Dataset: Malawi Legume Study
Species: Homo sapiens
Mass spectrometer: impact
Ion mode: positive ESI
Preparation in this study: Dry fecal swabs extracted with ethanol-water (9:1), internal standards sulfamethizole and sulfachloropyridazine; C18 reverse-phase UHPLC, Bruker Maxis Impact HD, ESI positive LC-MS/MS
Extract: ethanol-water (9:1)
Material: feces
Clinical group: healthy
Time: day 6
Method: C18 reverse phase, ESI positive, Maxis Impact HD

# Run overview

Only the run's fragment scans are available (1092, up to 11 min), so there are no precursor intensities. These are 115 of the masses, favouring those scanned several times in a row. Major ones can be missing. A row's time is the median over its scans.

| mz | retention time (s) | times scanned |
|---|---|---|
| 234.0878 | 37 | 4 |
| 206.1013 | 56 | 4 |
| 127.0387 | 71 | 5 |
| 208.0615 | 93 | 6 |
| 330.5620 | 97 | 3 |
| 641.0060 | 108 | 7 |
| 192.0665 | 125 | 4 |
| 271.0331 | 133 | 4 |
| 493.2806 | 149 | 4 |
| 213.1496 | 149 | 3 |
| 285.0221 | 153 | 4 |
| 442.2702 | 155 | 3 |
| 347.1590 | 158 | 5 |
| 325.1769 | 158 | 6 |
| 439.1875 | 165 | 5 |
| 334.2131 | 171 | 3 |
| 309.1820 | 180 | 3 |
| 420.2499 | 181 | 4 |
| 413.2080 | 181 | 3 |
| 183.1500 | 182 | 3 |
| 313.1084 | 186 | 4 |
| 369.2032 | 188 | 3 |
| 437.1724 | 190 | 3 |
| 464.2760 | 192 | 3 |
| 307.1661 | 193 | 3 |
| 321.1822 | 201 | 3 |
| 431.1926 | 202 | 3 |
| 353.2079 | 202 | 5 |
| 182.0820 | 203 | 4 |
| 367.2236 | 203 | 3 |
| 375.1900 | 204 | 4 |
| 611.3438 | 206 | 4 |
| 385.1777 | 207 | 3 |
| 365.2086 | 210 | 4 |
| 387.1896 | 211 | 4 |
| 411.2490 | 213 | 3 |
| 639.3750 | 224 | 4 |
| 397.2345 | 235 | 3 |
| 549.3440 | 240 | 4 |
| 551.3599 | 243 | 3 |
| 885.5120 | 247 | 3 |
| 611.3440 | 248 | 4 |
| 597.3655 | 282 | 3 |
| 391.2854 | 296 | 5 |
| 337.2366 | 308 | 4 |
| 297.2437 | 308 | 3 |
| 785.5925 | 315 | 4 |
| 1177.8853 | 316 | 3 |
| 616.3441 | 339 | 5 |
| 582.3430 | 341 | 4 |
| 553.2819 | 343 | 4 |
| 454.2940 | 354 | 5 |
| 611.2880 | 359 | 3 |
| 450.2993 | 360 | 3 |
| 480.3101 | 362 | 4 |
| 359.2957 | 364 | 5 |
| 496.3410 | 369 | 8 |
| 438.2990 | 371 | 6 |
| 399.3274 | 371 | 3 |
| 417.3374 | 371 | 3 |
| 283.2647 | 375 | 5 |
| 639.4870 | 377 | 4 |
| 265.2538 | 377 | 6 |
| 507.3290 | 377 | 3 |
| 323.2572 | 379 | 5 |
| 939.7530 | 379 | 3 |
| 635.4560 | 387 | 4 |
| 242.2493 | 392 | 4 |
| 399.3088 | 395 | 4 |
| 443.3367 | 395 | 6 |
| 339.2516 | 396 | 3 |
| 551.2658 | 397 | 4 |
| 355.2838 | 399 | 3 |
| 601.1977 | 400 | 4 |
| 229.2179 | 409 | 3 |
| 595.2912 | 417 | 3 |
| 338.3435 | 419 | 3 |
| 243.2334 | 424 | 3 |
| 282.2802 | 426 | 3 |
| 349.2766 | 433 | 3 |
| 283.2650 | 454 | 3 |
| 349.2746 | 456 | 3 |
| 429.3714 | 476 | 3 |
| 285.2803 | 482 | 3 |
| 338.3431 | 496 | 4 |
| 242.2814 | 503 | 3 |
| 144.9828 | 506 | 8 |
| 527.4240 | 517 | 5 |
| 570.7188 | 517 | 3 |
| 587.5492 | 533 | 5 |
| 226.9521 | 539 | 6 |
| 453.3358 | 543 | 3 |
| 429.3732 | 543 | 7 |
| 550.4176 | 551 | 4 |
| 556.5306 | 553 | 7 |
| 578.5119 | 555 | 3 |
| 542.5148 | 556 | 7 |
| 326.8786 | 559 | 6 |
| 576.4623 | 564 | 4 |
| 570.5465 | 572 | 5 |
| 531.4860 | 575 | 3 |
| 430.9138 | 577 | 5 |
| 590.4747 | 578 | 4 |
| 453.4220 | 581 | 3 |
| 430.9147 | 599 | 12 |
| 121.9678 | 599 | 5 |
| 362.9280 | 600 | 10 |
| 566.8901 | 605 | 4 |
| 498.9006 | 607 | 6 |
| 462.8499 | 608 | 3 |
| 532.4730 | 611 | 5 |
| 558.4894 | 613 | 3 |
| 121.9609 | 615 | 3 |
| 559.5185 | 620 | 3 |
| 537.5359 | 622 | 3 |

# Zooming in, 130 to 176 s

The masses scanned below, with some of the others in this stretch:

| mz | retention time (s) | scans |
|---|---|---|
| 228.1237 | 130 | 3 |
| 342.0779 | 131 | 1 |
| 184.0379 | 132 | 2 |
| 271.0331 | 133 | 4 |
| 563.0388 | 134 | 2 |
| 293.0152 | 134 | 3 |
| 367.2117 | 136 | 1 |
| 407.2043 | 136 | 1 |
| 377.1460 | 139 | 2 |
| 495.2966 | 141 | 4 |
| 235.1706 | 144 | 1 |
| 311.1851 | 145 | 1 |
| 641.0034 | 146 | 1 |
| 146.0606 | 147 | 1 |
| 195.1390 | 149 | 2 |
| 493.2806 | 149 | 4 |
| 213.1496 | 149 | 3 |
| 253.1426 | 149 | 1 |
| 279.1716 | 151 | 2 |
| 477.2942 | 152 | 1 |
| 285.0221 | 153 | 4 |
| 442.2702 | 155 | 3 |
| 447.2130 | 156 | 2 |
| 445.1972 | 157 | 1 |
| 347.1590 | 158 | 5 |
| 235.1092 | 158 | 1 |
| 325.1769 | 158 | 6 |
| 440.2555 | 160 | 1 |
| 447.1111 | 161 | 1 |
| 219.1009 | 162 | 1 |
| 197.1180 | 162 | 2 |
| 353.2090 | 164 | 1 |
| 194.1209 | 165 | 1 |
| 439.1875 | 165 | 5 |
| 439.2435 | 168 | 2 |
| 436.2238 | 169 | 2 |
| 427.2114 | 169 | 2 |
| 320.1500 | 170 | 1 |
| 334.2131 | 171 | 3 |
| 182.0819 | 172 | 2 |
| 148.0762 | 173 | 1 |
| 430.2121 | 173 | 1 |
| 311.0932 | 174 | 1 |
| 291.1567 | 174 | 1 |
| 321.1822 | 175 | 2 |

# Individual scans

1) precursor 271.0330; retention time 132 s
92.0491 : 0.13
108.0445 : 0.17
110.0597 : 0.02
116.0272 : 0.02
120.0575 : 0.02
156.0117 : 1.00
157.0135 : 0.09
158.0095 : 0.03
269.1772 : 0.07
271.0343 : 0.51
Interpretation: C9H10N4O2S2, seen as [M+H]+. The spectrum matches sulfamethizole, n1nc(NS(=O)(=O)c2ccc(N)cc2)sc1C (MSI level 2). Class: Benzenoids > Benzene and substituted derivatives.
Peak formulas, by exact mass: 92.0491 C6H6N+ (*c1ccc(N)cc1); 108.0445 C6H6NO+; 116.0272 C3H6N3S+; 156.0117 C6H6NO2S+ (*S(=O)(=O)c1ccc(N)cc1); 158.0095 C6H8NS2+; 271.0343 C9H11N4O2S2+ (precursor)

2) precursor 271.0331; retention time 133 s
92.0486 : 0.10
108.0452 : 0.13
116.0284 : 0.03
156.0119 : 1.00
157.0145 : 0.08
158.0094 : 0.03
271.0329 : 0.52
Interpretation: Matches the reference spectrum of sulfamethizole. Formula C9H10N4O2S2, ion [M+H]+, structure Cc1nnc(NS(=O)(=O)c2ccc(N)cc2)s1. (Benzene and substituted derivatives).
Peak formulas, by exact mass: 92.0486 C6H6N+ (*c1ccc(N)cc1); 108.0452 C6H6NO+; 116.0284 C3H6N3S+; 156.0119 C6H6NO2S+ (*S(=O)(=O)c1ccc(N)cc1); 158.0094 C6H8NS2+; 271.0329 C9H11N4O2S2+ (precursor)

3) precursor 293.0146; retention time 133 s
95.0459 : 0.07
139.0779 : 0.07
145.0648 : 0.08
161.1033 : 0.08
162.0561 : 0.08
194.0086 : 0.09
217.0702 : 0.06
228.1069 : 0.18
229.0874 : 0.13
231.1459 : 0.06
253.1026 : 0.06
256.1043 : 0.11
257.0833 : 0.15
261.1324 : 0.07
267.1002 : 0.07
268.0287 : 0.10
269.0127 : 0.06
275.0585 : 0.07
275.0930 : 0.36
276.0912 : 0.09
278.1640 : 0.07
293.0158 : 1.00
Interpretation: Comes out with scan 1, and together they fit one molecule, C9H10N4O2S2, as [M+H]+ there and [M+Na]+ here. That would make the ion C9H10N4NaO2S2+.

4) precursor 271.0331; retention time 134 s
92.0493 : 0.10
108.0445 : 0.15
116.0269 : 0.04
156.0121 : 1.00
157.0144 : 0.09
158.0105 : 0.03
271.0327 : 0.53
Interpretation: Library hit: sulfamethizole; C9H10N4O2S2; [M+H]+; c1cc(N)ccc1S(=O)(=O)Nc1nnc(C)s1. Regioisomers cannot be ruled out by MS2. Belongs to Benzenoids / Benzene and substituted derivatives.
Peak formulas, by exact mass: 92.0493 C6H6N+ (*c1ccc(N)cc1); 108.0445 C6H6NO+; 116.0269 C3H6N3S+; 156.0121 C6H6NO2S+ (*S(=O)(=O)c1ccc(N)cc1); 158.0105 C6H8NS2+; 271.0327 C9H11N4O2S2+ (precursor)

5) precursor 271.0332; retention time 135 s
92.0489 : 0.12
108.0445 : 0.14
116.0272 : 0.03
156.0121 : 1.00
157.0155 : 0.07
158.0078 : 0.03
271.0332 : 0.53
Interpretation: sulfamethizole, C9H10N4O2S2, [M+H]+, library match (level 2). SMILES c1cc(S(=O)(=O)Nc2nnc(C)s2)ccc1N No standard was run, so an isomer is possible. Belongs to Benzenoids > Benzene and substituted derivatives.
Peak formulas, by exact mass: 92.0489 C6H6N+ (*c1ccc(N)cc1); 108.0445 C6H6NO+; 116.0272 C3H6N3S+; 156.0121 C6H6NO2S+ (*S(=O)(=O)c1ccc(N)cc1); 271.0332 C9H11N4O2S2+ (precursor)

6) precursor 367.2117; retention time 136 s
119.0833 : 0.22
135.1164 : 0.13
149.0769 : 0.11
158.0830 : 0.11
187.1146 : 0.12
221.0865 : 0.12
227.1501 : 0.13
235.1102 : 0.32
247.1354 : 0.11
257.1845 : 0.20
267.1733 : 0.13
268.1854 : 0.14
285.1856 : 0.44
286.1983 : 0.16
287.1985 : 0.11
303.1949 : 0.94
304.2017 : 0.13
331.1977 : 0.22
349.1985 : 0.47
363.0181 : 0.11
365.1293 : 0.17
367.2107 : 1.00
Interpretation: Likely formula C20H30O6 ([M+H]+, ion C20H31O6+). (p = 0.77).
Peak formulas, by exact mass: 135.1164 C10H15+; 235.1102 C17H15O+; 267.1733 C19H23O+; 285.1856 C19H25O2+; 287.1985 C19H27O2+ (loss of CH4O4); 303.1949 C19H27O3+ (loss of CH2O2 + H2O); 349.1985 C20H29O5+ (loss of H2O); 367.2107 C20H31O6+ (precursor)

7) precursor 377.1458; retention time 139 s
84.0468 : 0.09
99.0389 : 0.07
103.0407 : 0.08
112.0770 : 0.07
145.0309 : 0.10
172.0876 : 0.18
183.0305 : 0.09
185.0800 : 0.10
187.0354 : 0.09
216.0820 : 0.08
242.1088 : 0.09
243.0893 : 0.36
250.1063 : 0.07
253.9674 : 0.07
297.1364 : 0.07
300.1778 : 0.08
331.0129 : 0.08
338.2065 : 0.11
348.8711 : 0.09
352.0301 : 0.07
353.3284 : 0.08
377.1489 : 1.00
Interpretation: Tentatively Riboflavin, Cc1cc2nc3c(=O)[nH]c(=O)nc-3n(CC(O)C(O)C(O)CO)c2cc1C (C17H20N4O6, [M+H]+).

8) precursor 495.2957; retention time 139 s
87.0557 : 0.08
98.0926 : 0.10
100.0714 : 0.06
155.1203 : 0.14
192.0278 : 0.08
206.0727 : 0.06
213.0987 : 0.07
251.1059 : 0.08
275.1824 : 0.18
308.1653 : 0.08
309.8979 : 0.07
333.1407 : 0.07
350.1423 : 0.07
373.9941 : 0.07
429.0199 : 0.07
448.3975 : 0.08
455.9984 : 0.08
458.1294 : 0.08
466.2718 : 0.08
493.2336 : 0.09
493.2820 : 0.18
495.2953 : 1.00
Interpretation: Ion formula C28H39N4O4+; adduct and structure open. A better scan would help confirm this.

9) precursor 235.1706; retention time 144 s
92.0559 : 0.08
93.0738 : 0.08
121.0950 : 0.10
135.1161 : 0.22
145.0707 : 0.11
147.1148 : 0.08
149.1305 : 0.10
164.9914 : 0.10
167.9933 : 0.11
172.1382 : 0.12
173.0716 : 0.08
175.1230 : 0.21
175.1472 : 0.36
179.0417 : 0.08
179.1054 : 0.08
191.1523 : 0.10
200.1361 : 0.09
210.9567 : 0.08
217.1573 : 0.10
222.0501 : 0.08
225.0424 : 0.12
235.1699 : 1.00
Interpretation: Best ion formula, uncertain: C15H23O2+.

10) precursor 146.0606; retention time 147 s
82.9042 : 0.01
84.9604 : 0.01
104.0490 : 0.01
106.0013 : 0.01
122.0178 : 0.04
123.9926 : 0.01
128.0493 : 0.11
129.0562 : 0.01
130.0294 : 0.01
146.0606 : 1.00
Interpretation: Ion formula C9H8NO+; adduct and structure open. (p = 1.00).
Peak formulas, by exact mass: 104.0490 C7H6N+ (loss of C2H2O); 128.0493 C9H6N+ (loss of H2O); 146.0606 C9H8NO+ (precursor)

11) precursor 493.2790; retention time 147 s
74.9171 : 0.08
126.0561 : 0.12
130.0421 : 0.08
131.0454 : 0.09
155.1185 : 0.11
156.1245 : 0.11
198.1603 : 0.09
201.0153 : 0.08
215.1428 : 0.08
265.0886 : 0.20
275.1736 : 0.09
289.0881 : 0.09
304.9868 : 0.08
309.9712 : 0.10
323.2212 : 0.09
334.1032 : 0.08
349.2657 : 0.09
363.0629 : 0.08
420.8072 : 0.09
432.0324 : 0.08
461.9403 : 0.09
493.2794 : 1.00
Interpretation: [M+H]+ of C28H36N4O4; a weak lead is O=C1C2c3cc(ccc3OC2c2ccc(O)cc2)C2CC(O)=NCCCN1CCCCNCCCN2 or something close to it. A better scan would help confirm this. (p = 0.51).
Peak formulas, by exact mass: 126.0561 C6H8NO2+; 131.0454 C4H7N2O3+; 155.1185 C8H15N2O+; 198.1603 C10H20N3O+; 215.1428 C15H19O+; 289.0881 C19H13O3+; 349.2657 C24H33N2+; 493.2794 C28H37N4O4+ (precursor)
Ranked candidates for C28H36N4O4 [M+H]+: O=C1C2c3cc(ccc3OC2c2ccc(O)cc2)C2CC(O)=NCCCN1CCCCNCCCN2 (34%); O=C1CC2NCCCNCCCCN(CCCN1)C(=O)C1c3c(cccc32)OC1c1ccc(O)cc1 (10%); O=C1CC2NCCCNCCCCN(CCCN1)C(=O)C=Cc1ccc(O)c(c1)Oc1ccc2cc1 (5%); not listed (51%)

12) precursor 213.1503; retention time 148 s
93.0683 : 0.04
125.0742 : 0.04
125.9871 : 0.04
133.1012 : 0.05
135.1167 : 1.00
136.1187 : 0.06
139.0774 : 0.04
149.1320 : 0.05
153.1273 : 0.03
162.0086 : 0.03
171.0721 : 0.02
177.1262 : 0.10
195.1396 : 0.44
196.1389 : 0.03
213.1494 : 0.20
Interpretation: Likely formula C12H20O3 ([M+H]+, ion C12H21O3+). (p = 0.94).
Peak formulas, by exact mass: 133.1012 C10H13+; 135.1167 C10H15+ (loss of C2H6O3); 149.1320 C11H17+ (loss of CH2O2 + H2O); 177.1262 C12H17O+ (loss of 2 H2O); 195.1396 C12H19O2+ (loss of H2O); 213.1494 C12H21O3+ (precursor)
Ranked candidates for C12H20O3 [M+H]+: cucurbic acid, CCC=CCC1C(O)CCC1CC(=O)O (49%); CCC=CCC1CCC(O)C1CC(=O)O (4%); CCCCCC12OC(=O)CC1CCC2O (3%); not listed (44%)

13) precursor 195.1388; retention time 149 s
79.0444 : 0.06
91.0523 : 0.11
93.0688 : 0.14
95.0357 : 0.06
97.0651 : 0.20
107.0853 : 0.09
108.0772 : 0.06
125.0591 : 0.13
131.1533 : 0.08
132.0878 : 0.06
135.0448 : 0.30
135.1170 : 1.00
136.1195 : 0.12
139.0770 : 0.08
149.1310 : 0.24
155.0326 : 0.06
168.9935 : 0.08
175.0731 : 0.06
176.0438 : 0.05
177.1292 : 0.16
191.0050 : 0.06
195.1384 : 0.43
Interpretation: Appears at about the same time as scan 12, and together they fit one molecule, C12H20O3, as [M+H]+ there and [M+H-H2O]+ here. The ion is then C12H19O2+.
Peak formulas, by exact mass: 93.0688 C7H9+; 97.0651 C6H9O+ (loss of C6H10O); 107.0853 C8H11+ (loss of C4H8O2); 125.0591 C7H9O2+ (loss of C5H10); 135.1170 C10H15+ (loss of C2H4O2); 195.1384 C12H19O2+ (precursor)

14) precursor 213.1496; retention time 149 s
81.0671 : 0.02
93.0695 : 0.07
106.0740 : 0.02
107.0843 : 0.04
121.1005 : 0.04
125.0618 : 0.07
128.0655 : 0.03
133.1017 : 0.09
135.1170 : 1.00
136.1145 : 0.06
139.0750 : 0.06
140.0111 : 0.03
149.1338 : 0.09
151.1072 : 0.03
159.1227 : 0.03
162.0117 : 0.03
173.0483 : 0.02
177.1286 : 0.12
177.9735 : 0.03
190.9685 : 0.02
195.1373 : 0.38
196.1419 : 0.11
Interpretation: Likely formula C12H20O3 ([M+H]+, ion C12H21O3+). (p = 0.93).
Peak formulas, by exact mass: 93.0695 C7H9+; 121.1005 C9H13+ (loss of C3H8O3); 133.1017 C10H13+; 135.1170 C10H15+ (loss of C2H6O3); 139.0750 C8H11O2+ (loss of C4H10O); 149.1338 C11H17+ (loss of CH2O2 + H2O); 177.1286 C12H17O+ (loss of 2 H2O); 195.1373 C12H19O2+ (loss of H2O)
Ranked candidates for C12H20O3 [M+H]+: cucurbic acid, CCC=CCC1C(O)CCC1CC(=O)O (49%); CCC=CCC1CCC(O)C1CC(=O)O (4%); CCCCCC12OC(=O)CC1CCC2O (3%); not listed (44%)

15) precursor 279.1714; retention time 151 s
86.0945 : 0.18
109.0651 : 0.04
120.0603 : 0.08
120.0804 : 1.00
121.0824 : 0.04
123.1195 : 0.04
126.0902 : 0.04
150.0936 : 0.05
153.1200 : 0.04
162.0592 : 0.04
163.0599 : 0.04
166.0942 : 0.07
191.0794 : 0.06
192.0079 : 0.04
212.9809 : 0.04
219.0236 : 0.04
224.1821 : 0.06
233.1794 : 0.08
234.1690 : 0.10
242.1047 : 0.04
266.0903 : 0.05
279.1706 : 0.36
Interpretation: Likely formula C15H22N2O3 ([M+H]+, ion C15H23N2O3+). (p = 0.88). Likely class: Carboxylic acids and derivatives.
Peak formulas, by exact mass: 109.0651 C7H9O+; 120.0804 C8H10N+; 279.1706 C15H23N2O3+ (precursor)

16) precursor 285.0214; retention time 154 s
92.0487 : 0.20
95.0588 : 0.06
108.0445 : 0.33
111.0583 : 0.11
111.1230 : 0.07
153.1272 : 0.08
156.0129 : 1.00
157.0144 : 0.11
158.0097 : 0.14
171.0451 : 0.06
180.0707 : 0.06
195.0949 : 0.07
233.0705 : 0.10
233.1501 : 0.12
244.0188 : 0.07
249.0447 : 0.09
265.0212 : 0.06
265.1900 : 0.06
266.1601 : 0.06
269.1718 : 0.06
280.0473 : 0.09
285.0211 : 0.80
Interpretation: Ion formula C10H10ClN4O2S+; adduct and structure open.

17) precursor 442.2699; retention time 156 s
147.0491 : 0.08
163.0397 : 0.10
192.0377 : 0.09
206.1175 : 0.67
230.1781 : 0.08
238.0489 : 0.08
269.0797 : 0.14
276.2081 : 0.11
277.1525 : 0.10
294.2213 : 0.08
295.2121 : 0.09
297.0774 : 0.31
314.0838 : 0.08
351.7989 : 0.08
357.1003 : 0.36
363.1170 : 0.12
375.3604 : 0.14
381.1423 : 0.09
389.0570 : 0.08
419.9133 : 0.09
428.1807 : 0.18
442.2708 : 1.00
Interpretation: Best ion formula, uncertain: C25H36N3O4+. A better scan would help confirm this.

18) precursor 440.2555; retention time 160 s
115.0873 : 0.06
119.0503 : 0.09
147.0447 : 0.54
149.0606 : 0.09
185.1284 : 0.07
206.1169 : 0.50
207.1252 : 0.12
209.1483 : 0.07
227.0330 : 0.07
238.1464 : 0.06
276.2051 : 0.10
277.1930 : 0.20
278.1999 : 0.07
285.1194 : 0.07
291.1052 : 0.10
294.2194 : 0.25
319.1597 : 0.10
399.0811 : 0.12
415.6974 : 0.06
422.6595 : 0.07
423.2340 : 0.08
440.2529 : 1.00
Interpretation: Likely formula C25H33N3O4 ([M+H]+, ion C25H34N3O4+). (p = 0.96).
Peak formulas, by exact mass: 115.0873 C5H11N2O+; 119.0503 C8H7O+; 147.0447 C9H7O2+; 149.0606 C9H9O2+; 185.1284 C9H17N2O2+; 206.1169 C12H16NO2+; 209.1483 C8H21N2O4+; 227.0330 C13H7O4+; 277.1930 C16H25N2O2+; 440.2529 C25H34N3O4+ (precursor)
Ranked candidates for C25H33N3O4 [M+H]+: O=C(C=Cc1ccc(O)cc1)NCCCCNCCCNC(=O)CCc1ccc(O)cc1 (in silico) (17%); O=C1CC(c2ccc(O)cc2)NCCCN(C(=O)CCc2ccc(O)cc2)CCCCN1 (in silico) (3%); not listed (80%)

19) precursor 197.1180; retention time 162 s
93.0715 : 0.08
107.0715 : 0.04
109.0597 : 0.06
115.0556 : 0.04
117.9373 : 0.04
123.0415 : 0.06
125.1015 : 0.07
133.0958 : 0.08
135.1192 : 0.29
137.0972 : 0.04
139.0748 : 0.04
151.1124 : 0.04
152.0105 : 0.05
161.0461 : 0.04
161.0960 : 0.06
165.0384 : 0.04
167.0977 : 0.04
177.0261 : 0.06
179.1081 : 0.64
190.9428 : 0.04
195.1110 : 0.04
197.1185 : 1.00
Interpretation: Likely formula C11H16O3 ([M+H]+, ion C11H17O3+). (p = 0.91).
Peak formulas, by exact mass: 107.0715 C4H11O3+ (loss of C7H6); 115.0556 C9H7+; 137.0972 C9H13O+ (loss of C2H4O2); 139.0748 C8H11O2+ (loss of C3H6O); 151.1124 C10H15O+ (loss of CH2O2); 161.0960 C11H13O+ (loss of 2 H2O); 179.1081 C11H15O2+ (loss of H2O); 197.1185 C11H17O3+ (precursor)
Ranked candidates for C11H16O3 [M+H]+: Loliolide, CC1(C)CC(O)CC2(C)OC(=O)C=C12 (35%); CC1(C)CC2=CC(=O)OC2C(C)(O)C1 (6%); 4,13-dioxabicyclo[8.2.1]tridec-1(12)-en-5-one, O=C1CCCCC2CC=C(CCO1)O2 (5%); not listed (54%)

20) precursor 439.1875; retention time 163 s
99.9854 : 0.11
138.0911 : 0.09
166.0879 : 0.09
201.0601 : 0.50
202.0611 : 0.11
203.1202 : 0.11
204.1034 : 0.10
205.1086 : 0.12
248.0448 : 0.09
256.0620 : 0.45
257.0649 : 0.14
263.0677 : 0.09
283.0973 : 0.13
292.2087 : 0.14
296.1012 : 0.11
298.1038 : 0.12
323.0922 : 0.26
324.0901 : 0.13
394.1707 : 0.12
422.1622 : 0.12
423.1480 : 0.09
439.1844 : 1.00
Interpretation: Best ion formula, uncertain: C24H27N2O6+. A better scan would help confirm this.

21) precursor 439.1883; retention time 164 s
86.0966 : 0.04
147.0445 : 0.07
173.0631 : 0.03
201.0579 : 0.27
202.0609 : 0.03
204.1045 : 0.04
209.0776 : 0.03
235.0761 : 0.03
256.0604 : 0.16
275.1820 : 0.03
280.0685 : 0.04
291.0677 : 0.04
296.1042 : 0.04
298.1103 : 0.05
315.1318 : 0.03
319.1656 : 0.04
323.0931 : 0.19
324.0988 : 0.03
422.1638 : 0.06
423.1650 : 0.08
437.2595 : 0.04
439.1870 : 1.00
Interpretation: Ion formula C24H27N2O6+; adduct and structure open. (p = 0.94).
Peak formulas, by exact mass: 86.0966 C5H12N+; 147.0445 C9H7O2+; 209.0776 C6H13N2O6+; 235.0761 C16H11O2+; 256.0604 C14H10NO4+; 315.1318 C17H19N2O4+; 319.1656 C17H23N2O4+; 323.0931 C19H15O5+; 439.1870 C24H27N2O6+ (precursor)

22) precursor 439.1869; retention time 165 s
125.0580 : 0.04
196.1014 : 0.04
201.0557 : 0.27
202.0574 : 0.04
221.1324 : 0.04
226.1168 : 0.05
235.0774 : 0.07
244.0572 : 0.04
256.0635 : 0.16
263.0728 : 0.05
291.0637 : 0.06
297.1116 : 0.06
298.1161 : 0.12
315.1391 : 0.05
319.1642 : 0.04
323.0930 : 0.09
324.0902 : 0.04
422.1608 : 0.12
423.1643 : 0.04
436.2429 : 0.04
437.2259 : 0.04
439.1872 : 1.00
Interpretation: Ion formula C24H27N2O6+; adduct and structure open. A better scan would help confirm this. (p = 0.93).
Peak formulas, by exact mass: 201.0557 C12H9O3+; 221.1324 C17H17+; 235.0774 C16H11O2+; 297.1116 C18H17O4+; 315.1391 C22H19O2+; 319.1642 C17H23N2O4+; 323.0930 C19H15O5+; 422.1608 C24H24NO6+ (loss of NH3); 439.1872 C24H27N2O6+ (precursor)

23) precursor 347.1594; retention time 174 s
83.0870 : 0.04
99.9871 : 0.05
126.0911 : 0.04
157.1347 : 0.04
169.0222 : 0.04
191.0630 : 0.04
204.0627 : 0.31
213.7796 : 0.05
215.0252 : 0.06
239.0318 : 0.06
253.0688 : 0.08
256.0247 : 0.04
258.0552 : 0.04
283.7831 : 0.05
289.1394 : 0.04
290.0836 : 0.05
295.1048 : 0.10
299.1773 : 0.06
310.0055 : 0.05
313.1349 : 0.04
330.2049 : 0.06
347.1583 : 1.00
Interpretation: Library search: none. No formula scored well. By mass alone: 157.1347 C8H17N2O+.

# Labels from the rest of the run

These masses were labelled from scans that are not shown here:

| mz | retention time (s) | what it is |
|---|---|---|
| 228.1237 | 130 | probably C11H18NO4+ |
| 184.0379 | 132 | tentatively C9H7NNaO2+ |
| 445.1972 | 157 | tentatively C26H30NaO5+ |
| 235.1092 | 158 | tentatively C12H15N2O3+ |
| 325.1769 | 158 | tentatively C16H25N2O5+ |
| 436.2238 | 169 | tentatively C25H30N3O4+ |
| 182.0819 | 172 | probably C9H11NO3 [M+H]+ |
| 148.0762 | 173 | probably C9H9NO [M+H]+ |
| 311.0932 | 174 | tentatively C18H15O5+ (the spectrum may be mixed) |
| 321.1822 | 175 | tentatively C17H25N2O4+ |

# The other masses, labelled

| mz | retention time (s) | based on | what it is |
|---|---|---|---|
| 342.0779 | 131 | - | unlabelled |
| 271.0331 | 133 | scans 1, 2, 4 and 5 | putatively sulfamethizole, C9H10N4O2S2 [M+H]+, often an added standard |
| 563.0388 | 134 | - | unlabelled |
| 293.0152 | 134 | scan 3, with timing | probably [M+Na]+ of the molecule that gives 271.0331 (putatively sulfamethizole), often an added standard |
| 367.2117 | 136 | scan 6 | probably C20H30O6 [M+H]+ |
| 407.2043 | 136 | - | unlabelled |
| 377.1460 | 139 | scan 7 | tentatively Riboflavin, C17H20N4O6 [M+H]+ |
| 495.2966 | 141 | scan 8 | probably C28H39N4O4+ |
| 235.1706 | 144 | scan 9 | tentatively C15H23O2+ |
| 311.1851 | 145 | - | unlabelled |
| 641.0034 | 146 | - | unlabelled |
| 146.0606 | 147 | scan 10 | C9H8NO+ |
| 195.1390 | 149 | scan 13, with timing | probably [M+H-H2O]+ of the molecule that gives 213.1496 (C12H20O3) |
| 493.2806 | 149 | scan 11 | tentatively O=C1C2c3cc(ccc3OC2c2ccc(O)cc2)C2CC(O)=NCCCN1CCCCNCCCN2 or an isomer, C28H36N4O4 [M+H]+ |
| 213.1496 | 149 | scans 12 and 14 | probably C12H20O3 [M+H]+ |
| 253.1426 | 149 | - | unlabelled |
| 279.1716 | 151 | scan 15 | probably C15H22N2O3 [M+H]+ |
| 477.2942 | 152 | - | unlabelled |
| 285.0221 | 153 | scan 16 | probably C10H10ClN4O2S+ |
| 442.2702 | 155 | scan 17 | tentatively C25H36N3O4+ |
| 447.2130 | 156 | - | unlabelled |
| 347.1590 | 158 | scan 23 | unlabelled |
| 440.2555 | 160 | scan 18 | probably C25H33N3O4 [M+H]+ |
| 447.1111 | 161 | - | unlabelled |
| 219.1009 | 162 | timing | probably [M+Na]+ of the molecule that gives 197.1180 (C11H16O3) |
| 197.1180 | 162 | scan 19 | probably C11H16O3 [M+H]+ |
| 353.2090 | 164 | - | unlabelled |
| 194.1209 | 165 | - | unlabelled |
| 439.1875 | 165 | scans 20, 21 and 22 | tentatively C24H27N2O6+ |
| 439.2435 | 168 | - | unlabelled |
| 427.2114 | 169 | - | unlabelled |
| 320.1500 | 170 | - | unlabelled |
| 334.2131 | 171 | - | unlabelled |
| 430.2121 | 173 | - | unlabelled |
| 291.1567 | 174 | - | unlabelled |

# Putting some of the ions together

- At 133 s, 2 masses probably come from one molecule, putatively sulfamethizole (C9H10N4O2S2), often an added standard: 271.0331 [M+H]+ and 293.0152 [M+Na]+.
- At 149 s, 2 masses probably come from one molecule, C12H20O3: 213.1496 [M+H]+ and 195.1390 [M+H-H2O]+.
- At 162 s, 2 masses probably come from one molecule, C11H16O3: 197.1180 [M+H]+ and 219.1009 [M+Na]+.